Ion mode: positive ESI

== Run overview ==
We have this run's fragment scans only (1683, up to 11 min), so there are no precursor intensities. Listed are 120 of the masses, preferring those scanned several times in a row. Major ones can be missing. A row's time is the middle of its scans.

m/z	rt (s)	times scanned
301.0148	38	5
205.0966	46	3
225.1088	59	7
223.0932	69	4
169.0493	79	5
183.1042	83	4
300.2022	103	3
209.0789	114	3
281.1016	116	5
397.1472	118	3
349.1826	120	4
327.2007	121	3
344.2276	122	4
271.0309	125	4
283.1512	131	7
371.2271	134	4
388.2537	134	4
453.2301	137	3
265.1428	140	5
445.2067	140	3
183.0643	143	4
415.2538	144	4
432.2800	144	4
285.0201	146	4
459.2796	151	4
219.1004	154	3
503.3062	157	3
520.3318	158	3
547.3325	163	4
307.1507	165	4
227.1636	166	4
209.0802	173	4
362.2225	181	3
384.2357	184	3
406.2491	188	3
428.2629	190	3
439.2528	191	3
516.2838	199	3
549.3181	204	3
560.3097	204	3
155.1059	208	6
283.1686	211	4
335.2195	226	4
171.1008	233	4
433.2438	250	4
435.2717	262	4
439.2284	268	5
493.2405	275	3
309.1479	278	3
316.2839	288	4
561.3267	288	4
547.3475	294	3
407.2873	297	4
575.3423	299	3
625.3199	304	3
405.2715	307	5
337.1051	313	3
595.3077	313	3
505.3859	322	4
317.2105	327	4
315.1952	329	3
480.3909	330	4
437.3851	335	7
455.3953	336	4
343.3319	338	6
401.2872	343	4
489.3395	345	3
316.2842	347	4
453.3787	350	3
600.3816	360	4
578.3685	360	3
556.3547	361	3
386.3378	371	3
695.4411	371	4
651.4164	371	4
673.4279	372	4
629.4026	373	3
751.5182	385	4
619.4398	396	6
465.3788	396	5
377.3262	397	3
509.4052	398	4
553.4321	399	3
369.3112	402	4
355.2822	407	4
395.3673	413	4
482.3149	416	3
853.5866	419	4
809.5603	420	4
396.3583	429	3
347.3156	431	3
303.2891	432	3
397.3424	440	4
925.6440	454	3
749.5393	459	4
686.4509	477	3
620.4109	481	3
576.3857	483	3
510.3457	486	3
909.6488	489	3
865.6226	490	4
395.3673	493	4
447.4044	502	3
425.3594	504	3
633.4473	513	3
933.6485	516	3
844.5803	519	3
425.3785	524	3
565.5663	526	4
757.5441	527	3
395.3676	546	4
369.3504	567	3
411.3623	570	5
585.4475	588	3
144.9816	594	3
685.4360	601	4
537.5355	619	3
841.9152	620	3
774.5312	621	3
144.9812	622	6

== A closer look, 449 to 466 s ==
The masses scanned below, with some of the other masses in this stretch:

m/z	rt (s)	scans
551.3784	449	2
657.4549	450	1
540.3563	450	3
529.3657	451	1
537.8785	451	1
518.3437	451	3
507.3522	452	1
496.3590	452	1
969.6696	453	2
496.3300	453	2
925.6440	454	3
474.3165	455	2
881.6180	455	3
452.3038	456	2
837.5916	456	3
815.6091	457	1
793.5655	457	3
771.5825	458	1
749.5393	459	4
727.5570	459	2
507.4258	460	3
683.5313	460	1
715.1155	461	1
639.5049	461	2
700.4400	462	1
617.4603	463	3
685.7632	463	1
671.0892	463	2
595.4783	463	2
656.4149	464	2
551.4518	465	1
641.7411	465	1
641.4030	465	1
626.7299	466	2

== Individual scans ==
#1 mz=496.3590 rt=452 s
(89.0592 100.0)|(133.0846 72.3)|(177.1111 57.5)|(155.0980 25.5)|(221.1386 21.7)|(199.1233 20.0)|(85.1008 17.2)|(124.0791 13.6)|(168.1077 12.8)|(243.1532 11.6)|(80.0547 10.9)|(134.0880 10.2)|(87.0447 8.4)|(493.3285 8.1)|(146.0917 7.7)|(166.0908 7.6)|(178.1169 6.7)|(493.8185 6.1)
Fragments with one fitting formula: 146.0917 C5H12N3O2+, 89.0592 C4H9O2+, 85.1008 C6H13+. No formula scored well. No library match.

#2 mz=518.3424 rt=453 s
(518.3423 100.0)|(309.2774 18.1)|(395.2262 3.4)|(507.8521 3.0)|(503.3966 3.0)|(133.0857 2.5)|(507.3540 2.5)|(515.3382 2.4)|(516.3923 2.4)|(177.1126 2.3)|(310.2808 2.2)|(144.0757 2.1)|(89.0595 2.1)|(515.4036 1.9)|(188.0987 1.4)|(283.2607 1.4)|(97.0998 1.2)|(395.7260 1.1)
Fragments with one fitting formula: 144.0757 C5H10N3O2+, 133.0857 C6H13O3+, 89.0595 C4H9O2+. No formula scored well. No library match.

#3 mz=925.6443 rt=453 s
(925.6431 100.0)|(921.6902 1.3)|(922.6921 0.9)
Ion formula probably C46H94NaO16+. This ion alone may not settle the call.

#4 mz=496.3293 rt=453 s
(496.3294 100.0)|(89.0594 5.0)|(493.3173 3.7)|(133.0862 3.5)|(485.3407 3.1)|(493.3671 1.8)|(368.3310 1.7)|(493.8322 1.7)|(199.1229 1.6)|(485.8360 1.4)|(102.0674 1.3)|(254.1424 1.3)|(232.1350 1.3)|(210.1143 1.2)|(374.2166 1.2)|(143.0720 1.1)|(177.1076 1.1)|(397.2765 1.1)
Fragments with one fitting formula: 89.0594 C4H9O2+. No formula scored well. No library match.

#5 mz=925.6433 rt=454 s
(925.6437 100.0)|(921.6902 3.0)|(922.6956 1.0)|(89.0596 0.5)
Ion formula probably C46H94NaO16+. This ion alone may not settle the call.

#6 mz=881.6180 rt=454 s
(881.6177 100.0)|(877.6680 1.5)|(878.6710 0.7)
Ion formula probably C44H90NaO15+. This ion alone may not settle the call.

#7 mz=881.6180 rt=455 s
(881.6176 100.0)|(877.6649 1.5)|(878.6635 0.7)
Ion formula probably C44H90NaO15+. This ion alone may not settle the call.

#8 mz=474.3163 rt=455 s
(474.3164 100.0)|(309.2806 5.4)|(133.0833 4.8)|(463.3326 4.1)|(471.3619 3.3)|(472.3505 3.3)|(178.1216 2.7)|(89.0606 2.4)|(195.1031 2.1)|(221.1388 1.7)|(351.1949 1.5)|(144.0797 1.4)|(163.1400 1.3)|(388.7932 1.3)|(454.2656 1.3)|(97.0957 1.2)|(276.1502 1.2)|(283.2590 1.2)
Fragments with one fitting formula: 144.0797 C10H10N+. No formula scored well. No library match.

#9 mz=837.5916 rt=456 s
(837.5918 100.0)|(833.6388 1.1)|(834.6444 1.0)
Ion formula probably C42H86NaO14+. This ion alone may not settle the call.

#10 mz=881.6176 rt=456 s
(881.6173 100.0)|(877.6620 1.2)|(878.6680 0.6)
Ion formula probably C44H90NaO15+. This ion alone may not settle the call.

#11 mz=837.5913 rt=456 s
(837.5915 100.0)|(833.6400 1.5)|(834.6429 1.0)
Ion formula probably C42H86NaO14+. This ion alone may not settle the call.

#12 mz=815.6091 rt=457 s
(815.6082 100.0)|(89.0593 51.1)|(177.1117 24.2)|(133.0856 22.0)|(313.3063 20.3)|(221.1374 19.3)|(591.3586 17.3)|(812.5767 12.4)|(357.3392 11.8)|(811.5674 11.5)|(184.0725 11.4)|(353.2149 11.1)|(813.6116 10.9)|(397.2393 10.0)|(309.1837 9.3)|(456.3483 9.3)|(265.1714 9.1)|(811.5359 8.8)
Ion C42H87O14+, likely [M+H]+ of C42H86O14; structure open. This scan alone may not settle the call.
Possible structures for C42H86O14 [M+H]+ (probability): CCCCCCCCCCCCCCCCOCCOCCOCCOCCOCCOCCOCCOCCOCCOCCOCCOCCOCCO, p=0.28; other, p=0.72
Peak formulas, by exact mass: 89.0593: C4H9O2+; 133.0856: C6H13O3+; 177.1117: C8H17O4+; 221.1374: C10H21O5+; 309.1837: C21H25O2+; 353.2149: C16H33O8+; 591.3586: C26H55O14+; 815.6082: C42H87O14+ (precursor)

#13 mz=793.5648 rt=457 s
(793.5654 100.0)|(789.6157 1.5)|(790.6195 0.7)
Ion formula probably C40H82NaO13+. This ion alone may not settle the call.

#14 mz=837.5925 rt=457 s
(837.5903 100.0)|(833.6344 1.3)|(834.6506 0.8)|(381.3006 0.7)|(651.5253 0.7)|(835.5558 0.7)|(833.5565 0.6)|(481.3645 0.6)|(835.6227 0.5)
Appears at about the same time as scan 12, and together they fit one molecule, C42H86O14, as [M+H]+ there and [M+Na]+ here. So this ion is probably C42H86NaO14+.

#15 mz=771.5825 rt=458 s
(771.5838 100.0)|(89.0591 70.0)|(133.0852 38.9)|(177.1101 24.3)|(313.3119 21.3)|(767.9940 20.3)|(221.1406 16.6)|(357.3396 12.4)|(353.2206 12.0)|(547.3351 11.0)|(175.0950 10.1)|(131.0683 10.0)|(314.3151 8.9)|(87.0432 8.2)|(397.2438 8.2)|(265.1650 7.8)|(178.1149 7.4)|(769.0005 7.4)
Ion formula probably C40H83O13+. This scan alone may not settle the call.

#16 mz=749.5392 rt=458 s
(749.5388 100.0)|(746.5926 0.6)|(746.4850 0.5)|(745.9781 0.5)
Ion formula probably C38H78NaO12+. This ion alone may not settle the call.

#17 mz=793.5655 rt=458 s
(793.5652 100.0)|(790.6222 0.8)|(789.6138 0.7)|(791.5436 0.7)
Ion formula probably C40H82NaO13+. This ion alone may not settle the call.

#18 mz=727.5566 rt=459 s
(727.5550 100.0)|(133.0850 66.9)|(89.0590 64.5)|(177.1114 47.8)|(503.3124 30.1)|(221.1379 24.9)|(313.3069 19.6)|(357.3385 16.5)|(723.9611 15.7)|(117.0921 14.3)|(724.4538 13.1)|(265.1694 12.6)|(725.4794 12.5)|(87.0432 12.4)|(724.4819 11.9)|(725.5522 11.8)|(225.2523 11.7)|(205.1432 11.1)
Ion C38H79O12+, likely [M+H]+ of C38H78O12; structure open.

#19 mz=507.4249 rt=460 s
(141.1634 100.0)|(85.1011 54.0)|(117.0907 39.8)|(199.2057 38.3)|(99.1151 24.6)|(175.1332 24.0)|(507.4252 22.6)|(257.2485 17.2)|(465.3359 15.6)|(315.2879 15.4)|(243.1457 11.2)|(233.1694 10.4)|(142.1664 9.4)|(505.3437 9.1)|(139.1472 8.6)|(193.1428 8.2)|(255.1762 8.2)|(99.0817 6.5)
Ion C28H59O7+, likely [M+H]+ of C28H58O7; structure open.
Possible structures for C28H58O7 [M+H]+ (probability): CCCCCCCCCCOCC(C)OCC(C)OCC(C)OCC(C)OCC(C)OCC(C)O (in silico), p=0.13; other, p=0.87
Peak formulas, by exact mass: 85.1011: C6H13+; 117.0907: C6H13O2+; 139.1472: C10H19+; 141.1634: C10H21+; 193.1428: C9H21O4+; 199.2057: C13H27O+; 315.2879: C19H39O3+; 507.4252: C28H59O7+ (precursor)

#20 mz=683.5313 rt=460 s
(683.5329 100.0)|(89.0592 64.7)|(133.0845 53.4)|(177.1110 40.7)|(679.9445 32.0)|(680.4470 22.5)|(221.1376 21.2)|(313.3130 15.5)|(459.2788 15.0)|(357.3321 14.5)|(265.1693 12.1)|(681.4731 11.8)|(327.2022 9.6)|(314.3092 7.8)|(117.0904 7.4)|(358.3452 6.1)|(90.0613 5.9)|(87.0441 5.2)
Fragments with one fitting formula: 117.0904 C6H13O2+, 89.0592 C4H9O2+, 87.0441 C4H7O2+. No formula scored well. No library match.

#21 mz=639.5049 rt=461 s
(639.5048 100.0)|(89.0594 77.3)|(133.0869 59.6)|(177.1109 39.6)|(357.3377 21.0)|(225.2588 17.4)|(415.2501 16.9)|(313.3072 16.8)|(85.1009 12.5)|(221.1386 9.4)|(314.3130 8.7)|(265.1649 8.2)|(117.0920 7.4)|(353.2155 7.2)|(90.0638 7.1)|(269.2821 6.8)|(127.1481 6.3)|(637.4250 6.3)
Ion formula probably C34H71O10+. This scan alone may not settle the call.
Possible structures for C34H70O10 [M+H]+ (probability): CCCCCCCCCCCCCCCCOCCOCCOCCOCCOCCOCCOCCOCCOCCO, p=0.15; CC(C)(C)OCCCCCCCCCCCCCCOCCOCCOCCOCCOCCOCCOCCOCCO, p=0.04; other, p=0.81
Peak formulas, by exact mass: 85.1009: C6H13+; 127.1481: C9H19+; 269.2821: C18H37O+; 313.3072: C20H41O2+; 353.2155: C16H33O8+; 415.2501: C18H39O10+; 639.5048: C34H71O10+ (precursor)

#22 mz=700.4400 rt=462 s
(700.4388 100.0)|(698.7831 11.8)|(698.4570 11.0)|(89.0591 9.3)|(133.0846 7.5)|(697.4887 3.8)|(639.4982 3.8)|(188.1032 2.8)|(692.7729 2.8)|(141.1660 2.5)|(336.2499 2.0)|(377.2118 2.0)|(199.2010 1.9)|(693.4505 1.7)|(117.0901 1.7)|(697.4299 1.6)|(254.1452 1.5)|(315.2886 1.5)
Fragments with one fitting formula: 89.0591 C4H9O2+. No formula scored well. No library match.

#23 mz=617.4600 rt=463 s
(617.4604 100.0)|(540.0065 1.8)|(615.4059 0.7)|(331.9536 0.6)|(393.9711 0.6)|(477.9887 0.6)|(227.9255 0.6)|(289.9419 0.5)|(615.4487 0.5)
Ion formula probably C32H66NaO9+. This ion alone may not settle the call.

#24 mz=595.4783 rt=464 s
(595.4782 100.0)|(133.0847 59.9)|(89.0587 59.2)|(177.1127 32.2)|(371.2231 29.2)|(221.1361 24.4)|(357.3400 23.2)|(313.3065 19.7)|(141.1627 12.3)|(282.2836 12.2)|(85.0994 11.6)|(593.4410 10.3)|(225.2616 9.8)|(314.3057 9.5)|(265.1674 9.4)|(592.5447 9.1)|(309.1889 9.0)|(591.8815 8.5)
Ion formula probably C32H67O9+. This scan alone may not settle the call.

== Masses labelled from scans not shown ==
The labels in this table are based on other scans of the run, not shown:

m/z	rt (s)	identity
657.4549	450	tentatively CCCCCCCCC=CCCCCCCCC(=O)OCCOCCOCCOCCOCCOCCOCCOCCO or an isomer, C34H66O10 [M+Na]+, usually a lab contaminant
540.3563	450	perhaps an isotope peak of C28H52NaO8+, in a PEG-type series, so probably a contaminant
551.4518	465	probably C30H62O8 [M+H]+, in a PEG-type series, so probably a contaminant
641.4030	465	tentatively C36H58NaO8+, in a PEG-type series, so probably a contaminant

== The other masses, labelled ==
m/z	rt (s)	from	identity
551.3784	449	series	probably a PEG-type polymer or detergent, in a series with steps of C2H4O
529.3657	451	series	probably a PEG-type polymer or detergent, in a series with steps of C2H4O
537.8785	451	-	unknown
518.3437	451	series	probably a PEG-type polymer or detergent, in a series with steps of C2H4O
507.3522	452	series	probably a PEG-type polymer or detergent, in a series with steps of C2H4O
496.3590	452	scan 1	unknown
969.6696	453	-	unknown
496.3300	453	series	probably a PEG-type polymer or detergent, in a series with steps of C2H4O
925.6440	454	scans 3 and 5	tentatively C46H94NaO16+
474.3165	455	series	probably a PEG-type polymer or detergent, in a series with steps of C2H4O
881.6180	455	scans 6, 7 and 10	tentatively C44H90NaO15+
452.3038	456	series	probably a PEG-type polymer or detergent, in a series with steps of C2H4O
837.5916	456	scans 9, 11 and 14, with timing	probably [M+Na]+ of the molecule that gives 815.6091 (C42H86O14), in a PEG-type series, so probably a contaminant
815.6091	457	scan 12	probably C42H86O14 [M+H]+, in a PEG-type series, so probably a contaminant
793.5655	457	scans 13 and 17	tentatively C40H82NaO13+
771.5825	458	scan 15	tentatively C40H83O13+, in a PEG-type series, so probably a contaminant
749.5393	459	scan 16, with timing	probably [M+Na]+ of the molecule that gives 727.5570 (C38H78O12), in a PEG-type series, so probably a contaminant
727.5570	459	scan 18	probably C38H78O12 [M+H]+, in a PEG-type series, so probably a contaminant
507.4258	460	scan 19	probably C28H58O7 [M+H]+, in a PEG-type series, so probably a contaminant
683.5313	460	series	probably a PEG-type polymer or detergent, in a series with steps of C2H4O
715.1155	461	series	probably a PEG-type polymer or detergent, in a series with steps of C2H4O
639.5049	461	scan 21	tentatively C34H71O10+, in a PEG-type series, so probably a contaminant
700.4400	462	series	probably a PEG-type polymer or detergent, in a series with steps of C2H4O
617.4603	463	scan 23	tentatively C32H66NaO9+
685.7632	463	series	probably a PEG-type polymer or detergent, in a series with steps of C2H4O
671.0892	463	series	probably a PEG-type polymer or detergent, in a series with steps of C2H4O
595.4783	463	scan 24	tentatively C32H67O9+, in a PEG-type series, so probably a contaminant
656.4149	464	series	probably a PEG-type polymer or detergent, in a series with steps of C2H4O
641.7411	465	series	probably a PEG-type polymer or detergent, in a series with steps of C2H4O
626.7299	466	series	probably a PEG-type polymer or detergent, in a series with steps of C2H4O

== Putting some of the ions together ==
- At 457 s, 2 masses probably come from one molecule, C42H86O14, in a PEG-type series, so probably a contaminant: 815.6091 [M+H]+ and 837.5916 [M+Na]+.
- At 459 s, 2 masses probably come from one molecule, C38H78O12, in a PEG-type series, so probably a contaminant: 727.5570 [M+H]+ and 749.5393 [M+Na]+.